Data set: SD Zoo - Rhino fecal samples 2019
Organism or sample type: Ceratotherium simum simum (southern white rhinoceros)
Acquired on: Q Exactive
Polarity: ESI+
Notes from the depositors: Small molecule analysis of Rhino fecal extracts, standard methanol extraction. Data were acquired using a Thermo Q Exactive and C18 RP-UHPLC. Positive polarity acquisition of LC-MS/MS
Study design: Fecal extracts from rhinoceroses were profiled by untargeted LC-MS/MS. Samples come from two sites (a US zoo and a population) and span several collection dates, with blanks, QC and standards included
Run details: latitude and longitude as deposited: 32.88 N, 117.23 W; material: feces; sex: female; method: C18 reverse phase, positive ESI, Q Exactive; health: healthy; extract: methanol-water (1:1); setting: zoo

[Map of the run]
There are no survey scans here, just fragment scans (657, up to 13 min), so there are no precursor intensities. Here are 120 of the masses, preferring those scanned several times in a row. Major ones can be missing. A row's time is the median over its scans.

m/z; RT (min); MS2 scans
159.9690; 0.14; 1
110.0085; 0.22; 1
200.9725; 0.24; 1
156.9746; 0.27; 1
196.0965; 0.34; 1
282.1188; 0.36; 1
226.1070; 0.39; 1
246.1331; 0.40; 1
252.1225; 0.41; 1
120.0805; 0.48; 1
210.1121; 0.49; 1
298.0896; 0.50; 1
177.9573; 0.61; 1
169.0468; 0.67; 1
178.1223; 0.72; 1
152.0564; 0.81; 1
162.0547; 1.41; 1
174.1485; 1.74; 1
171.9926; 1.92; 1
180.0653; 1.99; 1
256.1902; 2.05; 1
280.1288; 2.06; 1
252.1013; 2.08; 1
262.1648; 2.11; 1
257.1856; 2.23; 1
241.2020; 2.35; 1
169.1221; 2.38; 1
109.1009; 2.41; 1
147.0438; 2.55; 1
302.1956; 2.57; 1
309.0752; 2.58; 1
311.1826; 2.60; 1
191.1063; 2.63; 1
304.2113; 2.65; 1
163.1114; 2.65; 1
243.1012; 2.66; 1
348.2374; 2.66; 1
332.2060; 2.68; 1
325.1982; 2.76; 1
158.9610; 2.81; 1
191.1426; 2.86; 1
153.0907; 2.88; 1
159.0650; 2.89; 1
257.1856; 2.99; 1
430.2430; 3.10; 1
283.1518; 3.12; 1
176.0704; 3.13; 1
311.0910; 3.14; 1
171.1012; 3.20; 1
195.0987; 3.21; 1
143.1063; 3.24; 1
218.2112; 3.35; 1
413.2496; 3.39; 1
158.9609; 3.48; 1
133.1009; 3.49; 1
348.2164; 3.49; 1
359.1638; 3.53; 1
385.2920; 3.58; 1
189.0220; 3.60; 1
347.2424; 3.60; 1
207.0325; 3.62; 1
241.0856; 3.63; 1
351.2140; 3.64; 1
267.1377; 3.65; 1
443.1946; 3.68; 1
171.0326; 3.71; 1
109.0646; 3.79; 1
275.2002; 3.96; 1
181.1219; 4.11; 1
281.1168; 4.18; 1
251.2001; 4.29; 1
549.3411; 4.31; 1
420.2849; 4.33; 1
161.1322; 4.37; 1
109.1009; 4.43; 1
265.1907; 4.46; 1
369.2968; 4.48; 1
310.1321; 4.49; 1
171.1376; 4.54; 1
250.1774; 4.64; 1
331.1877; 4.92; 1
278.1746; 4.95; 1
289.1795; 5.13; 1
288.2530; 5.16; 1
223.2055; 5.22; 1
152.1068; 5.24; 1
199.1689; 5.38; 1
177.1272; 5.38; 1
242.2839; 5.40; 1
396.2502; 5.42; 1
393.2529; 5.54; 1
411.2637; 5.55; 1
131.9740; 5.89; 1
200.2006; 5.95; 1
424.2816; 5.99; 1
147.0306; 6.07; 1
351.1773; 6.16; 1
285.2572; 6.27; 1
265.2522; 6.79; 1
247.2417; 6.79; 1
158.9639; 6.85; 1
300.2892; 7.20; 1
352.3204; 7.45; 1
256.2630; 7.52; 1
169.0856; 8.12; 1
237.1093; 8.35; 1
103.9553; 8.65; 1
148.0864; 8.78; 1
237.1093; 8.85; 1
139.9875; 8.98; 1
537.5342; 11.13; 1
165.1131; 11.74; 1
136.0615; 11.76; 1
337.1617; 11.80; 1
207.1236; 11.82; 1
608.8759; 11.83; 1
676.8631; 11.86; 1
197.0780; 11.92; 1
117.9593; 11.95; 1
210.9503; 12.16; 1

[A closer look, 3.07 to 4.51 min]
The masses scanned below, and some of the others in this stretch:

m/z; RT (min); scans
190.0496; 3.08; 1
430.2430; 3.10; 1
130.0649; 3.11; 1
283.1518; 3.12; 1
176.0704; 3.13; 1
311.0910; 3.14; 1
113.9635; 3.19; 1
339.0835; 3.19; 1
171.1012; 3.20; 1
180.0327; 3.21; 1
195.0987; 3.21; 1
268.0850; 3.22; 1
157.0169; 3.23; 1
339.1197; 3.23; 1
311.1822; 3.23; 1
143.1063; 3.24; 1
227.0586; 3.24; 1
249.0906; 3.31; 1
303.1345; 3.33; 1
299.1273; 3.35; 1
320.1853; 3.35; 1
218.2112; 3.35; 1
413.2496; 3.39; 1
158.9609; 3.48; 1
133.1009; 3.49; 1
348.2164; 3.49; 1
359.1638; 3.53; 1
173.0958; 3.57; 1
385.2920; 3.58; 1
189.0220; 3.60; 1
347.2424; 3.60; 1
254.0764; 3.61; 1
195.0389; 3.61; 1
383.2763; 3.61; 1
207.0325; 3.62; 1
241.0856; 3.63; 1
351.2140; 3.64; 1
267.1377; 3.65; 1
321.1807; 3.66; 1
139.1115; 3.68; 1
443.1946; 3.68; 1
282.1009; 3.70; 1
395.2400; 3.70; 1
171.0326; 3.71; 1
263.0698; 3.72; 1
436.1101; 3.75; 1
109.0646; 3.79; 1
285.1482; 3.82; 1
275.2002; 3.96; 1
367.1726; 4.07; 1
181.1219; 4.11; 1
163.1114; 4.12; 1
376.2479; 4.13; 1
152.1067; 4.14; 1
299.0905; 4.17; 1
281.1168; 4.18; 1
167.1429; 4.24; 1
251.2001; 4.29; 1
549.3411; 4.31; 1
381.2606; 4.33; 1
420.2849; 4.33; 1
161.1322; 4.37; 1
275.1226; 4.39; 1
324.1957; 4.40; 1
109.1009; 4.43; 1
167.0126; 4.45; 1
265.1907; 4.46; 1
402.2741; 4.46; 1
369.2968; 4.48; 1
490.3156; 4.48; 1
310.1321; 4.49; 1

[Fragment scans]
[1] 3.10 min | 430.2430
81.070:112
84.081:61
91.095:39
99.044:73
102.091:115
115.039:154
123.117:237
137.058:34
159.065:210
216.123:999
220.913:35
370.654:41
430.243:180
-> [M+H]+ of C21H35NO8, probably COC(=O)CCC(=O)OCCN1C(C)(C)CC(OC(=O)CCC(=O)OC)CC1(C)C. Class: Carboxylic acids and derivatives.
Peak formulas, by exact mass: 81.070 C6H9+; 84.081 C5H10N+ tetrahydropyridinium (piperidine type); 99.044 C5H7O2+; 102.091 C5H12NO+; 115.039 C5H7O3+; 123.117 C9H15+; 159.065 C7H11O4+; 216.123 C10H18NO4+; 430.243 C21H36NO8+ (precursor)
Chance of each structure for C21H35NO8 [M+H]+: COC(=O)CCC(=O)OCCN1C(C)(C)CC(OC(=O)CCC(=O)OC)CC1(C)C 0.77; something else 0.23

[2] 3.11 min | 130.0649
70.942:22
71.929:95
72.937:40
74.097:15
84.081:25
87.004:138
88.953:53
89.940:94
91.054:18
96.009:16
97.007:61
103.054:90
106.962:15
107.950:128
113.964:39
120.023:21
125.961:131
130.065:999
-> Ion formula probably C9H8N+.

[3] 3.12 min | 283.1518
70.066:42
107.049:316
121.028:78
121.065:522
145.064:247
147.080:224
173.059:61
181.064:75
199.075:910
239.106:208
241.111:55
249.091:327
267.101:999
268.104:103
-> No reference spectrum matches. Formula: undetermined. Small ions: 107.049 C7H7O+.

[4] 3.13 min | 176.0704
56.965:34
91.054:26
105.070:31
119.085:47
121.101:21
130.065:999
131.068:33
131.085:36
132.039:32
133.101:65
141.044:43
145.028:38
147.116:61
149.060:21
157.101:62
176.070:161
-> [M+H]+ of C10H9NO2, probably Indole-3-acetic acid, O=C(O)Cc1c[nH]c2ccccc12.
Peak formulas, by exact mass: 130.065 C9H8N+ indolylmethyl (quinolinium); 176.070 C10H10NO2+ (precursor)
Chance of each structure for C10H9NO2 [M+H]+: Indole-3-acetic acid, O=C(O)Cc1c[nH]c2ccccc12 0.74; something else 0.26

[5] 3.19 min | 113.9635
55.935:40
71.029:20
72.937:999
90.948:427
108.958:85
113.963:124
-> Reads as iron adduct ion (FeC2H4NO+).

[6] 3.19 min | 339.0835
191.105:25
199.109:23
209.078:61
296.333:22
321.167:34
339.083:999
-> Ion formula probably C17H16NaO6+.

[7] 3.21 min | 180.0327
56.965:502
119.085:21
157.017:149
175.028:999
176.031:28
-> Reads as calcium adduct ion (CaC7H10NO2+).

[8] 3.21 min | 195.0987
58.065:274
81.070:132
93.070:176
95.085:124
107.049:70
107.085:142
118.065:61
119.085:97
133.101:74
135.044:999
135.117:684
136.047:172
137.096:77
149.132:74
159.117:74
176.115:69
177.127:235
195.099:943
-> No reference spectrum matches. Formula: undetermined. Small ions: 118.065 C8H8N+, 95.085 C7H11+, 81.070 C6H9+, 58.065 C3H8N+.

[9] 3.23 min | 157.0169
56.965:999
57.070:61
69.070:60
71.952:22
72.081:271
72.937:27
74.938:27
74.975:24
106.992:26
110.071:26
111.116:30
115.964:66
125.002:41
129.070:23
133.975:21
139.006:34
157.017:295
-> Reads as inorganic or metal-containing ion.

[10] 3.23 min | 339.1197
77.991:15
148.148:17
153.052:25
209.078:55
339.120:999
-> Ion formula probably C18H20NaO5+. A better scan would help confirm this.
Peak formulas, by exact mass: 153.052 C6H10NaO3+; 209.078 C9H14NaO4+; 339.120 C18H20NaO5+ (precursor)

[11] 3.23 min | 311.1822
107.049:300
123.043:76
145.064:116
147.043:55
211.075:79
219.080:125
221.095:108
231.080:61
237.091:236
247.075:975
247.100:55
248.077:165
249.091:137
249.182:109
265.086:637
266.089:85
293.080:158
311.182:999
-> Ion formula probably C15H28NaO5+. A better scan would help confirm this. Much of the strong signal is not assigned to this ion.

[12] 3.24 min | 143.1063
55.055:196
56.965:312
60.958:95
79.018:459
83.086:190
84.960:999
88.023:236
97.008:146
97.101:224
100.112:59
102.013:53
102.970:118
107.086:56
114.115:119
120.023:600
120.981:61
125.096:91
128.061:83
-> Likely formula C8H14O2 ([M+H]+, ion C8H15O2+). Much of the strong signal is not assigned to this ion.

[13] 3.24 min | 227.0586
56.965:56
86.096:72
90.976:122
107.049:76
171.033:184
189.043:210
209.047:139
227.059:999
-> Reads as metal adduct ion. A better scan would help confirm this.

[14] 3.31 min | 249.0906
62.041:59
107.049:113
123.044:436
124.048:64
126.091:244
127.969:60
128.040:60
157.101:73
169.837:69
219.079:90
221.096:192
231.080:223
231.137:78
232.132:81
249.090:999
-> Likely formula C17H12O2 ([M+H]+, ion C17H13O2+). A better scan would help confirm this.
Peak formulas, by exact mass: 107.049 C7H7O+; 123.044 C7H7O2+; 221.096 C16H13O+ (CO lost); 231.080 C17H11O+ (H2O lost); 249.090 C17H13O2+ (precursor)
Chance of each structure for C17H12O2 [M+H]+: 2,2'-spirobi[3H-indene]-1,1'-dione, O=C1c2ccccc2CC12Cc1ccccc1C2=O 0.24; 5-phenyl-3-(phenylmethylene)furan-2(3H)-one, O=C1OC(c2ccccc2)=CC1=Cc1ccccc1 0.12; 3'-methylidenespiro[fluorene-9,5'-oxolane]-2'-one, C=C1CC2(OC1=O)c1ccccc1-c1ccccc12 0.05; something else 0.59

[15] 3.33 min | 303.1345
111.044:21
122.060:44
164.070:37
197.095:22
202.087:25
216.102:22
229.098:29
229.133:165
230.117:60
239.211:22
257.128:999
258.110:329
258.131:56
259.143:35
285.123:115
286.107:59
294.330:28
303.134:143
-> Likely formula C16H18N2O4 ([M+H]+, ion C16H19N2O4+).
Peak formulas, by exact mass: 122.060 C7H8NO+; 229.133 C14H17N2O+ (C2H2O3 lost); 230.117 C14H16NO2+ (C2H3NO2 lost); 257.128 C15H17N2O2+ (CH2O2 lost); 285.123 C16H17N2O3+ (H2O lost); 286.107 C16H16NO4+ (NH3 lost); 303.134 C16H19N2O4+ (precursor)
Chance of each structure for C16H18N2O4 [M+H]+: C=CC1=C(C)C(=CC2=C(C)C(CCC(=O)O)C(=O)N2)NC1=O 0.10; CCC1=C(C)C(=O)NC1=CC1=NC(=O)C(CCC(=O)O)=C1C (in silico) 0.07; something else 0.83

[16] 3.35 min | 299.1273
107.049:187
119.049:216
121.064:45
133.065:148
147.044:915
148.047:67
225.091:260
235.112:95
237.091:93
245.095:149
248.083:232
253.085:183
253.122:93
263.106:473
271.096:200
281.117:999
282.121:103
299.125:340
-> [M+H]+ of C18H18O4, probably Enterolactone, O=C1OCC(Cc2cccc(O)c2)C1Cc1cccc(O)c1.
Peak formulas, by exact mass: 107.049 C7H7O+; 119.049 C8H7O+; 121.064 C8H9O+; 133.065 C9H9O+; 147.044 C9H7O2+; 225.091 C15H13O2+ (C3H6O2 lost); 235.112 C17H15O+ (CH2O2 + H2O lost); 237.091 C16H13O2+ (C2H6O2 lost); 245.095 C18H13O+ (3 H2O lost); 248.083 C17H12O2+•; 253.085 C16H13O3+ (C2H6O lost); 253.122 C17H17O2+ (CH2O2 lost); 263.106 C18H15O2+ (2 H2O lost); 271.096 C16H15O4+ (C2H4 lost); 281.117 C18H17O3+ (H2O lost); 299.125 C18H19O4+ (precursor)
Chance of each structure for C18H18O4 [M+H]+: Enterolactone, O=C1OCC(Cc2cccc(O)c2)C1Cc1cccc(O)c1 0.74; something else 0.26

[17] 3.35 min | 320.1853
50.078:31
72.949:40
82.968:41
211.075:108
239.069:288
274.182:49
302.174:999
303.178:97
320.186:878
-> Likely formula C18H25NO4 ([M+H]+, ion C18H26NO4+).
Peak formulas, by exact mass: 302.174 C18H24NO3+ (H2O lost); 320.186 C18H26NO4+ (precursor)

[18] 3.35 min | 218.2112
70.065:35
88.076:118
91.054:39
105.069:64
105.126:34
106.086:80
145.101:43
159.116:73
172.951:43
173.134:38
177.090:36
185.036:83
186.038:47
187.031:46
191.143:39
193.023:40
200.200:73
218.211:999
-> Composition C12H28NO2+; not identified further.

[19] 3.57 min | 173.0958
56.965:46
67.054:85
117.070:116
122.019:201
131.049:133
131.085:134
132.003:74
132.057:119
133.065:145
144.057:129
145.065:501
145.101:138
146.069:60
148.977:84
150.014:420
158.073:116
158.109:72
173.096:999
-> Composition C12H13O+; not identified further.
Peak formulas, by exact mass: 67.054 C5H7+; 117.070 C9H9+ (C3H4O lost); 131.049 C9H7O+ (C3H6 lost); 131.085 C10H11+ (C2H2O lost); 132.057 C9H8O+•; 133.065 C9H9O+ (C3H4 lost); 144.057 C10H8O+•; 145.065 C10H9O+ (C2H4 lost); 145.101 C11H13+ (CO lost); 158.073 C11H10O+•; 173.096 C12H13O+ (precursor)

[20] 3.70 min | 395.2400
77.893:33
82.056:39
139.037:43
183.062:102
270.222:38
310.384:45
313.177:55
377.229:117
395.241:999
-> Likely formula C20H36O6 ([M+Na]+, ion C20H36NaO6+).
Peak formulas, by exact mass: 139.037 C5H8NaO3+; 183.062 C7H12NaO4+; 377.229 C20H34NaO5+ (H2O lost); 395.241 C20H36NaO6+ (precursor)

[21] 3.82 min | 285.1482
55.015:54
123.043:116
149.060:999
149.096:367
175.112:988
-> Composition C18H21O3+; not identified further.
Peak formulas, by exact mass: 149.060 C9H9O2+; 149.096 C10H13O+; 175.112 C12H15O+

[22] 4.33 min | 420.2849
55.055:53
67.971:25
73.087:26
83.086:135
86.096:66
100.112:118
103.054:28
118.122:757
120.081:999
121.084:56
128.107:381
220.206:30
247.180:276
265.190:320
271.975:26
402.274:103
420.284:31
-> Likely formula C23H37N3O4 ([M+H]+, ion C23H38N3O4+).
Peak formulas, by exact mass: 55.055 C4H7+; 83.086 C6H11+; 86.096 C5H12N+; 100.112 C6H14N+; 118.122 C6H16NO+; 120.081 C8H10N+; 128.107 C7H14NO+; 247.180 C15H23N2O+; 265.190 C15H25N2O2+; 402.274 C23H36N3O3+ (H2O lost); 420.284 C23H38N3O4+ (precursor)

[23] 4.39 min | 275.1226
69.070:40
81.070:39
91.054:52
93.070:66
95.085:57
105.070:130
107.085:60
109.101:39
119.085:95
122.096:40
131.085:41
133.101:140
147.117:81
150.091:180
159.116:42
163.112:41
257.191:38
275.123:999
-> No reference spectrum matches. Formula candidates: C11H19N2O6+ 0.16. Small ions: 159.116 C12H15+, 150.091 C9H12NO+, 147.117 C11H15+, 133.101 C10H13+, 131.085 C10H11+, 122.096 C8H12N+, 119.085 C9H11+, 109.101 C8H13+, 107.085 C8H11+, 105.070 C8H9+, 95.085 C7H11+, 93.070 C7H9+, 91.054 C7H7+, 81.070 C6H9+, 69.070 C5H9+.

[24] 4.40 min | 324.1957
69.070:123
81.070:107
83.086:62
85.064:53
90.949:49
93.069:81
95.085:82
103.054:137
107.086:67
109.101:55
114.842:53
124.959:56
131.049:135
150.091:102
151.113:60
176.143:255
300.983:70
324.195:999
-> Composition C21H26NO2+; not identified further. A better scan would help confirm this.
Peak formulas, by exact mass: 69.070 C5H9+; 81.070 C6H9+; 83.086 C6H11+; 85.064 C5H9O+; 93.069 C7H9+; 95.085 C7H11+; 103.054 C8H7+; 107.086 C8H11+; 109.101 C8H13+; 131.049 C9H7O+; 150.091 C9H12NO+; 176.143 C12H18N+; 324.195 C21H26NO2+ (precursor)

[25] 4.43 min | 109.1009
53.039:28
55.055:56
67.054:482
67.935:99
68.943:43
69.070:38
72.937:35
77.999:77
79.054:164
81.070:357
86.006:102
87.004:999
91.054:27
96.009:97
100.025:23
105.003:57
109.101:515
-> Composition C8H13+; not identified further.

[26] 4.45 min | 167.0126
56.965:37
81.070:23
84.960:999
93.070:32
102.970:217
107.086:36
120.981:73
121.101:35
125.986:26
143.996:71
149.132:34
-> Reads as inorganic or metal-containing ion.

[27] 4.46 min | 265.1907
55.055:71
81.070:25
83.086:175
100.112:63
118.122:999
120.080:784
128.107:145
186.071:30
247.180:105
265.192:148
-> Composition C15H25N2O2+; not identified further.
Peak formulas, by exact mass: 55.055 C4H7+; 83.086 C6H11+; 100.112 C6H14N+; 118.122 C6H16NO+; 120.080 C8H10N+; 128.107 C7H14NO+; 247.180 C15H23N2O+ (H2O lost); 265.192 C15H25N2O2+ (precursor)

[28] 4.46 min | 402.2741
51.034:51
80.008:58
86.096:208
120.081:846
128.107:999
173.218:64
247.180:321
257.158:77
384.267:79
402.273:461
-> Likely formula C23H35N3O3 ([M+H]+, ion C23H36N3O3+).
Peak formulas, by exact mass: 86.096 C5H12N+; 120.081 C8H10N+; 128.107 C7H14NO+; 247.180 C15H23N2O+; 402.273 C23H36N3O3+ (precursor)
Chance of each structure for C23H35N3O3 [M+H]+: C=CCCCC(=O)NCC(C)c1ccc(NC(=O)C(C)NC(=O)CC(C)C)cc1 0.12; CCC(C)C1C(=O)N(C)C(C(C)CC)C(=O)NC(Cc2ccccc2)C(=O)N1C (in silico) 0.06; something else 0.82

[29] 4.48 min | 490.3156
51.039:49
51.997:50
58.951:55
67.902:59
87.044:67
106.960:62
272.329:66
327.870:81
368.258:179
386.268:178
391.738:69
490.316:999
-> Ion formula probably C28H44NO6+.

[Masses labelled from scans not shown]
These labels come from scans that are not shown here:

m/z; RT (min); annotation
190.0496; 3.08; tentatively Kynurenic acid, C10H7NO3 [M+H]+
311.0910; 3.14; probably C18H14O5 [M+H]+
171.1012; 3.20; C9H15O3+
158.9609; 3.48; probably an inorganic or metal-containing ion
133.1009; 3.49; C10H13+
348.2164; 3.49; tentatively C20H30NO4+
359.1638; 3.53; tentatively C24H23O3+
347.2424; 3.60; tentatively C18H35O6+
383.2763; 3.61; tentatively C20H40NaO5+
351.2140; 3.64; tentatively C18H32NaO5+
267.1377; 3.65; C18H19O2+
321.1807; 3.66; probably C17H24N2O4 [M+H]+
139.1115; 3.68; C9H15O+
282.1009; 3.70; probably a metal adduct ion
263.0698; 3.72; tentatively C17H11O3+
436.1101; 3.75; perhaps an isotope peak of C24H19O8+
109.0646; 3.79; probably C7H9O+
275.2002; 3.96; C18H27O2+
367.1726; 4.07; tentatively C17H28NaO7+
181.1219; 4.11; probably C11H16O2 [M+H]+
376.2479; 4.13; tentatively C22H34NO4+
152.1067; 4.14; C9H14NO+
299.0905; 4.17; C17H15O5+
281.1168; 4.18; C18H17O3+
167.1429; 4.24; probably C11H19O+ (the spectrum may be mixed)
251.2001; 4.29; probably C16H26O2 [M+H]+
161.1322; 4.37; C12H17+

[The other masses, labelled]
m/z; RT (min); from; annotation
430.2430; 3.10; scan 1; likely COC(=O)CCC(=O)OCCN1C(C)(C)CC(OC(=O)CCC(=O)OC)CC1(C)C, C21H35NO8 [M+H]+, usually a lab contaminant
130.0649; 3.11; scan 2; tentatively C9H8N+
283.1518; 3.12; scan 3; unknown
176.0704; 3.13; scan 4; likely Indole-3-acetic acid, C10H9NO2 [M+H]+
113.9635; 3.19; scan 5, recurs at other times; probably an iron adduct ion (perhaps background, or a peak's tail)
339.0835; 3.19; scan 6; tentatively C17H16NaO6+
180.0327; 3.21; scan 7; probably a calcium adduct ion
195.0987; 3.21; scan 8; unknown
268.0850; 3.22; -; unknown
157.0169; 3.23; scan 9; probably an inorganic or metal-containing ion
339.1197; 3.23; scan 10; tentatively C18H20NaO5+
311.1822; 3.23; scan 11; tentatively C15H28NaO5+ (the spectrum may be mixed)
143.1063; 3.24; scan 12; probably C8H14O2 [M+H]+ (the spectrum may be mixed)
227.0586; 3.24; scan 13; probably a metal adduct ion
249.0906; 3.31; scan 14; probably C17H12O2 [M+H]+
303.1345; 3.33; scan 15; probably C16H18N2O4 [M+H]+
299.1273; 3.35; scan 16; likely Enterolactone, C18H18O4 [M+H]+
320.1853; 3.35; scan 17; probably C18H25NO4 [M+H]+
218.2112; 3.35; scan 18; probably C12H28NO2+
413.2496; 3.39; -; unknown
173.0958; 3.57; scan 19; C12H13O+
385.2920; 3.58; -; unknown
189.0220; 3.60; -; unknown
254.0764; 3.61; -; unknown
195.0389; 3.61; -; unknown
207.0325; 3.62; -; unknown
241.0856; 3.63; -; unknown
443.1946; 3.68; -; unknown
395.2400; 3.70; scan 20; probably C20H36O6 [M+Na]+
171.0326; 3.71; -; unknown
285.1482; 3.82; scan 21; C18H21O3+
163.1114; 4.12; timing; probably [M+H-H2O]+ of the molecule that gives 181.1219 (C11H16O2)
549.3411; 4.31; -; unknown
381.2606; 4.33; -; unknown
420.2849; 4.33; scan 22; probably C23H37N3O4 [M+H]+
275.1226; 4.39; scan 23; unknown
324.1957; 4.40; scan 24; probably C21H26NO2+
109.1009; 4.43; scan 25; probably C8H13+
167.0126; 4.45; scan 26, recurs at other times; probably an inorganic or metal-containing ion (perhaps background, or a peak's tail)
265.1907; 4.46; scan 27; C15H25N2O2+
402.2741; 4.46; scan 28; probably C23H35N3O3 [M+H]+
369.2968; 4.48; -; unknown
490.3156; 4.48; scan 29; tentatively C28H44NO6+
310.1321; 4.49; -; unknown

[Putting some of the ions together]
- At 4.11 min, 2 masses probably come from one molecule, C11H16O2: 181.1219 [M+H]+ and 163.1114 [M+H-H2O]+.